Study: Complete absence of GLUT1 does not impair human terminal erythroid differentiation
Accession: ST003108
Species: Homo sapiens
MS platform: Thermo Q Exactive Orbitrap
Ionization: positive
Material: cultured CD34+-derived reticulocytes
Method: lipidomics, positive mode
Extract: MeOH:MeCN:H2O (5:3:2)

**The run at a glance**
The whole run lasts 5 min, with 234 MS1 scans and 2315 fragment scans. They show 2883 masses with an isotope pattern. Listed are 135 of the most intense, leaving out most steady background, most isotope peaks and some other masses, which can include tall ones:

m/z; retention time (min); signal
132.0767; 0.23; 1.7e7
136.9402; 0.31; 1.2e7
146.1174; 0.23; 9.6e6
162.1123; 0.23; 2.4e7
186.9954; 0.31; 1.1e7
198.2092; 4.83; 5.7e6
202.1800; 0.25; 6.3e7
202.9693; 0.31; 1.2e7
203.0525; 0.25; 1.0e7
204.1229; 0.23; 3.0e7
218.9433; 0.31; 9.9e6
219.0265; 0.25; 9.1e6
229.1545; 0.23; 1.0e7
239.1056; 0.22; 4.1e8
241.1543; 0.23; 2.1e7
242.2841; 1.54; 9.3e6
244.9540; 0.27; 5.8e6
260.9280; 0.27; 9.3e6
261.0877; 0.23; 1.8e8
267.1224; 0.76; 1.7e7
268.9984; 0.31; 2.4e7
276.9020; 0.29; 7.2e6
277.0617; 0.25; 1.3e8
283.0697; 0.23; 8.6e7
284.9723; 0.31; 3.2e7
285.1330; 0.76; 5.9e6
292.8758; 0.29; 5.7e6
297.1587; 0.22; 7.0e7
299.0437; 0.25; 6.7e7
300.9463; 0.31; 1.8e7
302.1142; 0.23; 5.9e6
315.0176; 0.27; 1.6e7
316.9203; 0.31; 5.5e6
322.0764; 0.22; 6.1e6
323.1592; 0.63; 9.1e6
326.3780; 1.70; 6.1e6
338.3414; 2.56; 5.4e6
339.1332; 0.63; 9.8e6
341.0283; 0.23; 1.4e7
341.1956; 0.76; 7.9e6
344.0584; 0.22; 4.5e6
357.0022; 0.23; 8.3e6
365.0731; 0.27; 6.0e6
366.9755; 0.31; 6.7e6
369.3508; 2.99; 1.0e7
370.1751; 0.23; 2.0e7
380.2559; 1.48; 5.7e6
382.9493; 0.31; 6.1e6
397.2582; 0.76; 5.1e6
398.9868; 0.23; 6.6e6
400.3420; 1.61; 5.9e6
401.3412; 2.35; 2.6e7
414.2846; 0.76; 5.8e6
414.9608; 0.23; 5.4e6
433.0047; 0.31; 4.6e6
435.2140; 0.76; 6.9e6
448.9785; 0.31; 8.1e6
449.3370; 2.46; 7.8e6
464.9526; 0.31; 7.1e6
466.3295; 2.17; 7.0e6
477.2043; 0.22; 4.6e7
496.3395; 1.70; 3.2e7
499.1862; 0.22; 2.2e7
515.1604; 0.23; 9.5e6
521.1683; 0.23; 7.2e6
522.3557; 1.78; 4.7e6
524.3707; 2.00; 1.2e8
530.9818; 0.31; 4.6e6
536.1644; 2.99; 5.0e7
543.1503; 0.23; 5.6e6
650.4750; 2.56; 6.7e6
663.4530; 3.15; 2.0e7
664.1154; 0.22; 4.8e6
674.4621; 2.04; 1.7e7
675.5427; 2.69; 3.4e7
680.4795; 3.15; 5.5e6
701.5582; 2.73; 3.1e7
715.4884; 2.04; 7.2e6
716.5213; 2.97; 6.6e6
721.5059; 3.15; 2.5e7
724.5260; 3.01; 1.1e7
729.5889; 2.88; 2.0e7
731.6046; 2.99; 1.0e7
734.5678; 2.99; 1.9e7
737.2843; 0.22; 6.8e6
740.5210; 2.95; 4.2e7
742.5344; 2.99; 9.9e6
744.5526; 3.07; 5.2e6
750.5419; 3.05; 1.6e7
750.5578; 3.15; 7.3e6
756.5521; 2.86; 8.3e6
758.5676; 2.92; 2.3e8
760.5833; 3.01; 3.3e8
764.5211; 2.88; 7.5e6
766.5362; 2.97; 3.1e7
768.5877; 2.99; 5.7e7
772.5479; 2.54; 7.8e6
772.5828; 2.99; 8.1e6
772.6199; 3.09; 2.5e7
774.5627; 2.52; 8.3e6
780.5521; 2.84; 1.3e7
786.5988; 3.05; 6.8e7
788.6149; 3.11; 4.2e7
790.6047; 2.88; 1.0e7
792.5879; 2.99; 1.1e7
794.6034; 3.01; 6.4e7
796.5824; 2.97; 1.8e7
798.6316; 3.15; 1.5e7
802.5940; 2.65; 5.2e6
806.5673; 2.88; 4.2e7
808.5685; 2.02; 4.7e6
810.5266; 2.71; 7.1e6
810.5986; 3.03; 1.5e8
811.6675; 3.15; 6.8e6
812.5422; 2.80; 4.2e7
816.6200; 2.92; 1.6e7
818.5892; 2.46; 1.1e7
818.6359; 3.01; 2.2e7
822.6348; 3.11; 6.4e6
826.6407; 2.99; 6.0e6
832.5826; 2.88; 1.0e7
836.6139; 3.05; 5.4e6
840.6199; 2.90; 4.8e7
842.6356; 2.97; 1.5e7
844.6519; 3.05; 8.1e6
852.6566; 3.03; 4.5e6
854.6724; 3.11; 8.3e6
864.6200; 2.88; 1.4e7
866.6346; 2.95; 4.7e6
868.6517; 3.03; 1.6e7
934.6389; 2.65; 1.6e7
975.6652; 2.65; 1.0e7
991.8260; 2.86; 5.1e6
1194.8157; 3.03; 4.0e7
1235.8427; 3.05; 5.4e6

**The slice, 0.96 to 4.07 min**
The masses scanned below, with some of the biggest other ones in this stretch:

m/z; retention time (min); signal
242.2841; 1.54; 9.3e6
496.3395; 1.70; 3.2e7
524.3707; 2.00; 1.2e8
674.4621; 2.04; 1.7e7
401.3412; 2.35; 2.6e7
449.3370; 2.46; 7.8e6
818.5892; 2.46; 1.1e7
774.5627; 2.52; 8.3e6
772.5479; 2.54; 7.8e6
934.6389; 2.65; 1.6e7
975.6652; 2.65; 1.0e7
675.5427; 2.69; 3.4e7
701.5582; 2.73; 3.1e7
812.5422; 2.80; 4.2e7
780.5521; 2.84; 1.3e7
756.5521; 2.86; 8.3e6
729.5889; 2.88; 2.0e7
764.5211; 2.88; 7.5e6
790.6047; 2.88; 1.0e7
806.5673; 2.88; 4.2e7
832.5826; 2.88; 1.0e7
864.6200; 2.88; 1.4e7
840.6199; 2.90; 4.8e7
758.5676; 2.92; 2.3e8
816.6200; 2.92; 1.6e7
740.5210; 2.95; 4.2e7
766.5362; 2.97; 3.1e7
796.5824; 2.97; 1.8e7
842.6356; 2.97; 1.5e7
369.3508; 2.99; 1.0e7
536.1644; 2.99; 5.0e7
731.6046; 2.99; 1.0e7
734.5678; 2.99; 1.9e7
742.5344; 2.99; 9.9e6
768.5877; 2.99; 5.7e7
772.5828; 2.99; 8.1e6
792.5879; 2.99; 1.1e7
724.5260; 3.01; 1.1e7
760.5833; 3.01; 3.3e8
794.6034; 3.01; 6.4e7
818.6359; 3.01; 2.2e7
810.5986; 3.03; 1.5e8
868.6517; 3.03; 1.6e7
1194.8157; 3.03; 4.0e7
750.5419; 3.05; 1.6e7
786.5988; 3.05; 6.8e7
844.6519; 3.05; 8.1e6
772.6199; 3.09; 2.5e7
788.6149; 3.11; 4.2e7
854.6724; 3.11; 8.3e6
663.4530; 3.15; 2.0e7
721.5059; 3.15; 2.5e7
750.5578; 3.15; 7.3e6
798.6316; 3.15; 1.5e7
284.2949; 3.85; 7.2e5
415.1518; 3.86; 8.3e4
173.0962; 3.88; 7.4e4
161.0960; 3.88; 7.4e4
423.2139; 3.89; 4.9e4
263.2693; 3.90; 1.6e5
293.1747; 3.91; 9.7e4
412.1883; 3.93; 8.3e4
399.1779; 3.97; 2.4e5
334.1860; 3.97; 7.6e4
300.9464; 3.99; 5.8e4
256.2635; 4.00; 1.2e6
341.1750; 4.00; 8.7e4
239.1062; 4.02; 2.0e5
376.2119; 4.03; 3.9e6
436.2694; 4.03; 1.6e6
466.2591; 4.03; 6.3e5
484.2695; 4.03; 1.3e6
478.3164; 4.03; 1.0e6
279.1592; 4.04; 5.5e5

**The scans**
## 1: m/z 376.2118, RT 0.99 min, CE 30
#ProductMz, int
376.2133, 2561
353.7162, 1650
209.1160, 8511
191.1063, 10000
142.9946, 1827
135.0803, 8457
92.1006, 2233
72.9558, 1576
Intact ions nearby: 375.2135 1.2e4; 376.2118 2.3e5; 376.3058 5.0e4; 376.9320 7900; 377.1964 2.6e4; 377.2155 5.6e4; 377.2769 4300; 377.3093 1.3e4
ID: Ion formula C21H30NO5+; adduct and structure open. This ion alone may not settle the call.

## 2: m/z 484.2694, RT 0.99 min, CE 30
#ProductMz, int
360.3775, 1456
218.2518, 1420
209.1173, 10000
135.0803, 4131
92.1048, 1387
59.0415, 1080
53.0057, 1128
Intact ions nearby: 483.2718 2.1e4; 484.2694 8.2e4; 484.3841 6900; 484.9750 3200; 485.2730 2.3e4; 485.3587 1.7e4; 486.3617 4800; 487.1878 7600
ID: Best ion formula, uncertain: C28H38NO6+. This ion alone may not settle the call.

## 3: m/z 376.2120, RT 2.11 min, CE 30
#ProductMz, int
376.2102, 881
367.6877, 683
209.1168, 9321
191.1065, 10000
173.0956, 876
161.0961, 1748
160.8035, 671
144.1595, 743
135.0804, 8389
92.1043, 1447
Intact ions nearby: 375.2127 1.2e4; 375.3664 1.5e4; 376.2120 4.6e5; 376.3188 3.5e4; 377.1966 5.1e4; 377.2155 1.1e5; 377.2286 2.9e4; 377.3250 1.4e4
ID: Ion formula C21H30NO5+; adduct and structure open. This ion alone may not settle the call.

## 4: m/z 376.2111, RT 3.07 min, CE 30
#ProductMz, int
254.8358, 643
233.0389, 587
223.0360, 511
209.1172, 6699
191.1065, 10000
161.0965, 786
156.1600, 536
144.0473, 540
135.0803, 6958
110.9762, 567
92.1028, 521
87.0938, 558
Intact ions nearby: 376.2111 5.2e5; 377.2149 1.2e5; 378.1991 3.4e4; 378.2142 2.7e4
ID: [M+NH4]+ of C21H26O5, probably Bisphenol A (2,3-dihydroxypropyl) glycidyl ether, CC(C)(c1ccc(OCC(O)CO)cc1)c1ccc(OCC2CO2)cc1.
Candidates for C21H26O5 [M+NH4]+, with the chance of each: Bisphenol A (2,3-dihydroxypropyl) glycidyl ether, CC(C)(c1ccc(OCC(O)CO)cc1)c1ccc(OCC2CO2)cc1 (0.87); something else (0.13)

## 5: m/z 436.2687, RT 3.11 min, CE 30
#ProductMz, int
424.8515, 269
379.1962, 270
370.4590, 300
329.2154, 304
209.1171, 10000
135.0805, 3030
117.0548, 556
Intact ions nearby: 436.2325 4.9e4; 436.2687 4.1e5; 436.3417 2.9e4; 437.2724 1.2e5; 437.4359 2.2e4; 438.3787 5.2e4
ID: [M+NH4]+ of C24H34O6, probably CC(C)OCC(O)COc1ccc(C(C)(C)c2ccc(OCC(O)CO)cc2)cc1.
Candidates for C24H34O6 [M+NH4]+, with the chance of each: CC(C)OCC(O)COc1ccc(C(C)(C)c2ccc(OCC(O)CO)cc2)cc1 (0.78); something else (0.22)

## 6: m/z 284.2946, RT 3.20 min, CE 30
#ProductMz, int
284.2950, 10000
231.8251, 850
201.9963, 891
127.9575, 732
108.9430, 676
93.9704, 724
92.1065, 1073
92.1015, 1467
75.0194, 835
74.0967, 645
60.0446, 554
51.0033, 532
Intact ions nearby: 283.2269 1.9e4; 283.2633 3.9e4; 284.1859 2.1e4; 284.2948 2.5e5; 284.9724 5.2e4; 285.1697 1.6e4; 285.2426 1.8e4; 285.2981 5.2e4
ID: C18H38NO+; most likely C18H37NO as [M+H]+. No structure assigned.

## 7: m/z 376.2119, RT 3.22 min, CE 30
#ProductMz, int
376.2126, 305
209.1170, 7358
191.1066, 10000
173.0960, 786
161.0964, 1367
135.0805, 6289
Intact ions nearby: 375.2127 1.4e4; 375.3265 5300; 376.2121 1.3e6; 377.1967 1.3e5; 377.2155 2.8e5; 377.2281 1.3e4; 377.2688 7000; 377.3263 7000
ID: [M+NH4]+ of C21H26O5, probably Bisphenol A (2,3-dihydroxypropyl) glycidyl ether, CC(C)(c1ccc(OCC(O)CO)cc1)c1ccc(OCC2CO2)cc1. Likely class: Benzene and substituted derivatives.
Candidates for C21H26O5 [M+NH4]+, with the chance of each: Bisphenol A (2,3-dihydroxypropyl) glycidyl ether, CC(C)(c1ccc(OCC(O)CO)cc1)c1ccc(OCC2CO2)cc1 (0.88); something else (0.12)

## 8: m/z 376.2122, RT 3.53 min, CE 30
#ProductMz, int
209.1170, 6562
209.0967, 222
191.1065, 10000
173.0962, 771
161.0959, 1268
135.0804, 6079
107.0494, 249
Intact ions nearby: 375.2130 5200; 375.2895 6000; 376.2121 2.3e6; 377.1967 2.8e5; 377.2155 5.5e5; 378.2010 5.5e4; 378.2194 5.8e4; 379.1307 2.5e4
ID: [M+NH4]+ of C21H26O5, probably Bisphenol A (2,3-dihydroxypropyl) glycidyl ether, CC(C)(c1ccc(OCC(O)CO)cc1)c1ccc(OCC2CO2)cc1.
Candidates for C21H26O5 [M+NH4]+, with the chance of each: Bisphenol A (2,3-dihydroxypropyl) glycidyl ether, CC(C)(c1ccc(OCC(O)CO)cc1)c1ccc(OCC2CO2)cc1 (0.88); something else (0.12)

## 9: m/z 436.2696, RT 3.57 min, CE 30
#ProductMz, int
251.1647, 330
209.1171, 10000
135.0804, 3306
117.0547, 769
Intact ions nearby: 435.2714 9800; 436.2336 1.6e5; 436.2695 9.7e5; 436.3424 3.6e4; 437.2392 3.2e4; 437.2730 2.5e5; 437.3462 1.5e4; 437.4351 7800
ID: [M+NH4]+ of C24H34O6, probably CC(C)OCC(O)COc1ccc(C(C)(C)c2ccc(OCC(O)CO)cc2)cc1.
Candidates for C24H34O6 [M+NH4]+, with the chance of each: CC(C)OCC(O)COc1ccc(C(C)(C)c2ccc(OCC(O)CO)cc2)cc1 (0.78); something else (0.22)

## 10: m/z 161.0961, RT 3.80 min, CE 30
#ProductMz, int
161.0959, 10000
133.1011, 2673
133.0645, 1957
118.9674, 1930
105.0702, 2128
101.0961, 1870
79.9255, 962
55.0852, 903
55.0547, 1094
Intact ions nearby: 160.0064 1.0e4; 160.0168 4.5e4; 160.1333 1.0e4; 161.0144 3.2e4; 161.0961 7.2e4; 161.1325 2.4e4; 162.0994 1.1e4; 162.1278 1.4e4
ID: Ion formula C11H13O+; adduct and structure open.
Candidates for C11H12O [M+H]+, with the chance of each: 4-ethyl-1,3-dihydroinden-2-one, CCc1cccc2c1CC(=O)C2 (0.43); 2-[3-[(E)-prop-1-enyl]phenyl]oxirane, CC=Cc1cccc(C2CO2)c1 (0.08); 4-[(E)-but-2-en-2-yl]benzaldehyde, CC=C(C)c1ccc(C=O)cc1 (0.04); something else (0.45)

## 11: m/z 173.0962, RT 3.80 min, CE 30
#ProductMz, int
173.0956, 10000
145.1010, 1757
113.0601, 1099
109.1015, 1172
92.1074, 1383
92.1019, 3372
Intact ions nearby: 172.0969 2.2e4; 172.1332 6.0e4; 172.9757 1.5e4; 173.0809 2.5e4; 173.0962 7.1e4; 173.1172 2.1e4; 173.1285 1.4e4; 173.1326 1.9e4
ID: Mass differences fit CO to 145.1010. Best ion formula, uncertain: C12H13O+. A better scan would help confirm this. The spectrum may be mixed.

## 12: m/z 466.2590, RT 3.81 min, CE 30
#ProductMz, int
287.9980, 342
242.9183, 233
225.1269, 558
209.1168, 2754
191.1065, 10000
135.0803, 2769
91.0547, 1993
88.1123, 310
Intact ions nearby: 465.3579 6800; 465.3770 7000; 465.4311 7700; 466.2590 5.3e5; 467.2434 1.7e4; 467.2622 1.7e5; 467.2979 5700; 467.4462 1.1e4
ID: C28H36NO5+; most likely C28H32O5 as [M+NH4]+. No structure assigned. Likely class: Benzene and substituted derivatives.
Candidates for C28H32O5 [M+NH4]+, with the chance of each: CC(C)(c1ccc(OCC(O)COCc2ccccc2)cc1)c1ccc(OCC2CO2)cc1 (in silico) (0.19); something else (0.81)

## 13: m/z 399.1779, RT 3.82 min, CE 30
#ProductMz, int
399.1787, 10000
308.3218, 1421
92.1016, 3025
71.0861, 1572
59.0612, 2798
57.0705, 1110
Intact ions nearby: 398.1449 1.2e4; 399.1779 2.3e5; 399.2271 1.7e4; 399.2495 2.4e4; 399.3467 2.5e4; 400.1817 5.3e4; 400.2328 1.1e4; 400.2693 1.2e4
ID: Ion formula C21H28NaO6+; adduct and structure open. This ion alone may not settle the call.

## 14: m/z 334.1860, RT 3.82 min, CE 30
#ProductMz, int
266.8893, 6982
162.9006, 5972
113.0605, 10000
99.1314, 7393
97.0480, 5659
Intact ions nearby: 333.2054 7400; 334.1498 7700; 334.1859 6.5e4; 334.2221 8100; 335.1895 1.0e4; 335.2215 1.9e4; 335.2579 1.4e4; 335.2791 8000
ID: Best ion formula, uncertain: C15H28NO7+. Some main peaks are unassigned, so the spectrum may be mixed.

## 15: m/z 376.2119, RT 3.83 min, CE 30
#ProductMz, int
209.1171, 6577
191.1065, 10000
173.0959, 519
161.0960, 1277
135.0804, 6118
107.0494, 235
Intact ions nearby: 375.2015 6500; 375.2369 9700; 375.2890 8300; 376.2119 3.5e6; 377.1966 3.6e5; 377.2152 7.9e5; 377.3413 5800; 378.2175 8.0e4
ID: [M+NH4]+ of C21H26O5, probably Bisphenol A (2,3-dihydroxypropyl) glycidyl ether, CC(C)(c1ccc(OCC(O)CO)cc1)c1ccc(OCC2CO2)cc1. Likely class: Benzene and substituted derivatives.
Candidates for C21H26O5 [M+NH4]+, with the chance of each: Bisphenol A (2,3-dihydroxypropyl) glycidyl ether, CC(C)(c1ccc(OCC(O)CO)cc1)c1ccc(OCC2CO2)cc1 (0.88); something else (0.12)

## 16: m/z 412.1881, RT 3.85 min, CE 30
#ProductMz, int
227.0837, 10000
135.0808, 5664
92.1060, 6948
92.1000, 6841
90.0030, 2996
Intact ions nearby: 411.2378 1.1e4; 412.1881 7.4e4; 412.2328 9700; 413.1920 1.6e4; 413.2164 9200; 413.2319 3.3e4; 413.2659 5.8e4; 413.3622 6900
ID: Tentatively CC(C)(c1ccc(OCC(O)CO)cc1)c1ccc(OCC(O)CCl)cc1 (C21H27ClO5, [M+NH4]+). Some main peaks are unassigned, so the spectrum may be mixed.

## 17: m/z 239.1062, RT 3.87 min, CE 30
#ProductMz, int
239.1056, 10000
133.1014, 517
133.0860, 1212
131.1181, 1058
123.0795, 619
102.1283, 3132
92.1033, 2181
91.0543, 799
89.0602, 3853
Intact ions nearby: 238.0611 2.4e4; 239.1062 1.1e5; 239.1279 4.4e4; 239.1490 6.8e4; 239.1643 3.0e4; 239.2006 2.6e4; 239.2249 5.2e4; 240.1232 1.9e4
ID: Best ion formula, uncertain: C8H19N2O4S+. The call may need more than this one scan. The spectrum may be mixed.
Candidates for C8H18N2O4S [M+H]+, with the chance of each: 4-(2-Hydroxyethyl)-1-piperazineethanesulfonic acid, O=S(=O)(O)CCN1CCN(CCO)CC1 (0.35); something else (0.65)

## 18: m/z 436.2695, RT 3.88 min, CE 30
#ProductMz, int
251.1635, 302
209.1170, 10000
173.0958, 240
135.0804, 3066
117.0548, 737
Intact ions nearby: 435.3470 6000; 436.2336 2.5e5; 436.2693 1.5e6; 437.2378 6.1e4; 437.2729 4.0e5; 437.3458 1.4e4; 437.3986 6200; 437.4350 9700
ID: [M+NH4]+ of C24H34O6, probably CC(C)OCC(O)COc1ccc(C(C)(C)c2ccc(OCC(O)CO)cc2)cc1.
Candidates for C24H34O6 [M+NH4]+, with the chance of each: CC(C)OCC(O)COc1ccc(C(C)(C)c2ccc(OCC(O)CO)cc2)cc1 (0.78); something else (0.22)

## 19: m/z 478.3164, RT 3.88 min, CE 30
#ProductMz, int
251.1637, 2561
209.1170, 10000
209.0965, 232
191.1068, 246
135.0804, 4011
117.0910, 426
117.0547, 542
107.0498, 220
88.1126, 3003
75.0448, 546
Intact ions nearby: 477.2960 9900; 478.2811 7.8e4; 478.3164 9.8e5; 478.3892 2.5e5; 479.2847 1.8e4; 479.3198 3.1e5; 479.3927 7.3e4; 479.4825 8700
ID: Best ion formula, uncertain: C27H44NO6+.

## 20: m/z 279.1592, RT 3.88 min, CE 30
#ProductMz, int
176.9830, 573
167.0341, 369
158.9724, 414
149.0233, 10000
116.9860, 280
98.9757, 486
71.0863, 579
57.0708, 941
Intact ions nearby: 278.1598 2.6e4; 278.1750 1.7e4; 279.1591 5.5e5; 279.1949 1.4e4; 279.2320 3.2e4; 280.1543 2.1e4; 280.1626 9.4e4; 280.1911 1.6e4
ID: Tentatively MEHP, CCCCC(CC)COC(=O)c1ccccc1C(=O)O (C16H22O4, [M+H]+).
Candidates for C16H22O4 [M+H]+, with the chance of each: MEHP, CCCCC(CC)COC(=O)c1ccccc1C(=O)O (0.55); Dibutyl phthalate, CCCCOC(=O)c1ccccc1C(=O)OCCCC (0.08); Octyl hydrogen phthalate, CCCCCCCCOC(=O)c1ccccc1C(=O)O (0.06); Diisobutyl phthalate, CC(C)COC(=O)c1ccccc1C(=O)OCC(C)C (0.04); something else (0.27)

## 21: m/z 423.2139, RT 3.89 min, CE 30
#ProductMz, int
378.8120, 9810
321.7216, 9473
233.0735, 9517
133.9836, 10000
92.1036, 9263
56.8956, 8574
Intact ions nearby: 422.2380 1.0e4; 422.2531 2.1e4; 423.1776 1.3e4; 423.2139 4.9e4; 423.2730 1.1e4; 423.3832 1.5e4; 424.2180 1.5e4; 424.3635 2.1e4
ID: Ion formula C24H32NaO5+; adduct and structure open. This ion alone may not settle the call. Some main peaks are unassigned, so the spectrum may be mixed. The spectrum may be mixed.

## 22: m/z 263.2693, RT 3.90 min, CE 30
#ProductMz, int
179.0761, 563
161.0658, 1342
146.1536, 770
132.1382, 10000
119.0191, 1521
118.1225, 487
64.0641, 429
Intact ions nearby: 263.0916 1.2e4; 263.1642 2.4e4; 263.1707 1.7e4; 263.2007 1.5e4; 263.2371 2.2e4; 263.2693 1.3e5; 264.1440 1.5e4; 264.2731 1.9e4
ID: Best ion formula, uncertain: C14H35N2O2+. The spectrum may be mixed.

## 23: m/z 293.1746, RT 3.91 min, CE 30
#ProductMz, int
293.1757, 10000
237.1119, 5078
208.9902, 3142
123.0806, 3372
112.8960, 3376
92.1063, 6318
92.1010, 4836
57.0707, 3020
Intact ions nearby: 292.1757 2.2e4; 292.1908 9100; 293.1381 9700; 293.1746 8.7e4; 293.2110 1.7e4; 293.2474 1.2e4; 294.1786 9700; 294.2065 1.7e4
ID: Mass differences fit C4H8 to 237.1119. Best ion formula, uncertain: C17H25O4+. A better scan would help confirm this.

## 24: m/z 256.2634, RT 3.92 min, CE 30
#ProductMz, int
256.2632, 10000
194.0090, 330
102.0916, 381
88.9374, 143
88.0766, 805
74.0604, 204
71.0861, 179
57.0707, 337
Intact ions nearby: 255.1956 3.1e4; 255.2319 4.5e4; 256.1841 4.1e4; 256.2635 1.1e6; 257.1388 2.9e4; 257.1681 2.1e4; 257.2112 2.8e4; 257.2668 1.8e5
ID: Tentatively Palmitamide, CCCCCCCCCCCCCCCC(N)=O or a related isomer (C16H33NO, [M+H]+).

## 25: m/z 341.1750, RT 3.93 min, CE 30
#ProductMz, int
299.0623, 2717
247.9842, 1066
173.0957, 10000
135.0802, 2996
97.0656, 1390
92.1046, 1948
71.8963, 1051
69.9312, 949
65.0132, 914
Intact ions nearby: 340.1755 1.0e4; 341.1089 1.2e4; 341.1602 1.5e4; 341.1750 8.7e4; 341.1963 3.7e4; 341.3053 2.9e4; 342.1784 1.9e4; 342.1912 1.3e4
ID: Ion formula C21H25O4+; adduct and structure open. A better scan would help confirm this. The spectrum may be mixed.
Candidates, with the chance of each: Bisphenol A diglycidyl ether, CC(C)(c1ccc(OCC2CO2)cc1)c1ccc(OCC2CO2)cc1 as [M+H]+ (0.11); CC(C)(c1ccc(OCC2CO2)cc1)c1cccc(OCC2CO2)c1 as [M+H]+ (0.03); Bisphenol A (2,3-dihydroxypropyl) glycidyl ether, CC(C)(c1ccc(OCC(O)CO)cc1)c1ccc(OCC2CO2)cc1 as [M+H-H2O]+ (0.03); something else (0.83)

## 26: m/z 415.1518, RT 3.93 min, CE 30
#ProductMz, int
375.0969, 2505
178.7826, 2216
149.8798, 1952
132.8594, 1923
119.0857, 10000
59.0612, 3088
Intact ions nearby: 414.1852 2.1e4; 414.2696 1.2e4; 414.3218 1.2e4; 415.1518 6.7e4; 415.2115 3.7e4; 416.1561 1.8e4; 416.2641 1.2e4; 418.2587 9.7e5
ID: Ion formula C21H28KO6+; adduct and structure open. This ion alone may not settle the call. Some main peaks are unassigned, so the spectrum may be mixed. The spectrum may be mixed.

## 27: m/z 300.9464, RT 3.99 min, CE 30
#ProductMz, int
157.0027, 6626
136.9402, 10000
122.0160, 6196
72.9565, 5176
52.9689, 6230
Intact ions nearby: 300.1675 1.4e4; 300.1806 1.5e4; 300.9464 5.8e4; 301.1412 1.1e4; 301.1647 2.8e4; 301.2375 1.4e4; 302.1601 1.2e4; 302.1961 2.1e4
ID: Reads as inorganic or metal-containing ion. The spectrum may be mixed.

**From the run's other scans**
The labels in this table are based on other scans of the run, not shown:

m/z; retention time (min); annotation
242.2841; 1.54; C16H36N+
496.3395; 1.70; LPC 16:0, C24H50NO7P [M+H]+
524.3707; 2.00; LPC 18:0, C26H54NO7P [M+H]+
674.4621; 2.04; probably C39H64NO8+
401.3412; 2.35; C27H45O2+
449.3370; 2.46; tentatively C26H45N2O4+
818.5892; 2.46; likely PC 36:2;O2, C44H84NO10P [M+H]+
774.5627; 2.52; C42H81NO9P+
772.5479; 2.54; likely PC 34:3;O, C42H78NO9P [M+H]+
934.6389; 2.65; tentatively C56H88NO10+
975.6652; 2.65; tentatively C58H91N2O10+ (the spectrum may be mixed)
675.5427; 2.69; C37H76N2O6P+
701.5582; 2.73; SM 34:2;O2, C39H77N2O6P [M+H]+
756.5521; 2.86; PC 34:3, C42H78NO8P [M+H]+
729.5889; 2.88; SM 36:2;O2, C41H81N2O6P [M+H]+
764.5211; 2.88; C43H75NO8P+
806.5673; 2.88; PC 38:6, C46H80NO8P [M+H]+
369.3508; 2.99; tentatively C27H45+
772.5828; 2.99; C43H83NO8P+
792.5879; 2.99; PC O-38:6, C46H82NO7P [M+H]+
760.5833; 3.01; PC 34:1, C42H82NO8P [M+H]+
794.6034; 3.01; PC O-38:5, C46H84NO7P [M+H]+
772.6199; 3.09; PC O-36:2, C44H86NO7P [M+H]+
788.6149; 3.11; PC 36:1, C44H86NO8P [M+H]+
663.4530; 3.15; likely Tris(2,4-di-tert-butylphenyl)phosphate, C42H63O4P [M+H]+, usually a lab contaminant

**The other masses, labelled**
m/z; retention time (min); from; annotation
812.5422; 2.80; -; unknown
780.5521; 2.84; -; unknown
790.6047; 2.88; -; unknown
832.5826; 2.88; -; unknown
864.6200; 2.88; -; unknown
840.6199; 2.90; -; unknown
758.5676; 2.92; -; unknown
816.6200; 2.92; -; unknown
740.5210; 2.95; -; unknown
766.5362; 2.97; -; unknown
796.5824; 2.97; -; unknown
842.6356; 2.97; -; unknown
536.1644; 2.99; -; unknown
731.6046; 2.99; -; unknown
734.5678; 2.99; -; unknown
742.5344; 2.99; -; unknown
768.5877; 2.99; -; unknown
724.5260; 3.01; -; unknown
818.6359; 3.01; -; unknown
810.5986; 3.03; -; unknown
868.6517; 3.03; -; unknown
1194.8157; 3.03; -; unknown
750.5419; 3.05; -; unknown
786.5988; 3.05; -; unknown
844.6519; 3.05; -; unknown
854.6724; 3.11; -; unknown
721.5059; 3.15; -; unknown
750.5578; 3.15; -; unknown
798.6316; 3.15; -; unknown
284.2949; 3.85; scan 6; probably C18H37NO [M+H]+
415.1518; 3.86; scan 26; probably C21H28KO6+ (the spectrum may be mixed)
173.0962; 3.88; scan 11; tentatively C12H13O+ (the spectrum may be mixed)
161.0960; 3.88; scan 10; C11H13O+
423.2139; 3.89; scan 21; probably C24H32NaO5+ (the spectrum may be mixed)
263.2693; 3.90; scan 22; tentatively C14H35N2O2+ (the spectrum may be mixed)
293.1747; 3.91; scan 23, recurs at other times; tentatively C17H25O4+ (perhaps background, or a peak's tail)
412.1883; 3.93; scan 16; tentatively CC(C)(c1ccc(OCC(O)CO)cc1)c1ccc(OCC(O)CCl)cc1, C21H27ClO5 [M+NH4]+ (the spectrum may be mixed)
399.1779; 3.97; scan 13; probably C21H28NaO6+
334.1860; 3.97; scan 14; tentatively C15H28NO7+ (the spectrum may be mixed)
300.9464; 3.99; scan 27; probably an inorganic or metal-containing ion
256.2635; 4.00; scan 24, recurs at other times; tentatively Palmitamide or an isomer, C16H33NO [M+H]+, usually a lab contaminant (perhaps background, or a peak's tail)
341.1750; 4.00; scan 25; probably C21H25O4+ (the spectrum may be mixed)
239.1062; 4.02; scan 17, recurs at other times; tentatively C8H19N2O4S+ (the spectrum may be mixed) (perhaps background, or a peak's tail)
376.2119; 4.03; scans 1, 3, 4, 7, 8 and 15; likely Bisphenol A (2,3-dihydroxypropyl) glycidyl ether, C21H26O5 [M+NH4]+, usually a lab contaminant
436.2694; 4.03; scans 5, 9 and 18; likely CC(C)OCC(O)COc1ccc(C(C)(C)c2ccc(OCC(O)CO)cc2)cc1, C24H34O6 [M+NH4]+, usually a lab contaminant
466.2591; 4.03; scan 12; probably C28H32O5 [M+NH4]+
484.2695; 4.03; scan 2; tentatively C28H38NO6+
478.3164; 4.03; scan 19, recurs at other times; tentatively C27H44NO6+ (perhaps background, or a peak's tail)
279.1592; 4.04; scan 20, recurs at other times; tentatively MEHP, C16H22O4 [M+H]+, usually a lab contaminant (perhaps background, or a peak's tail)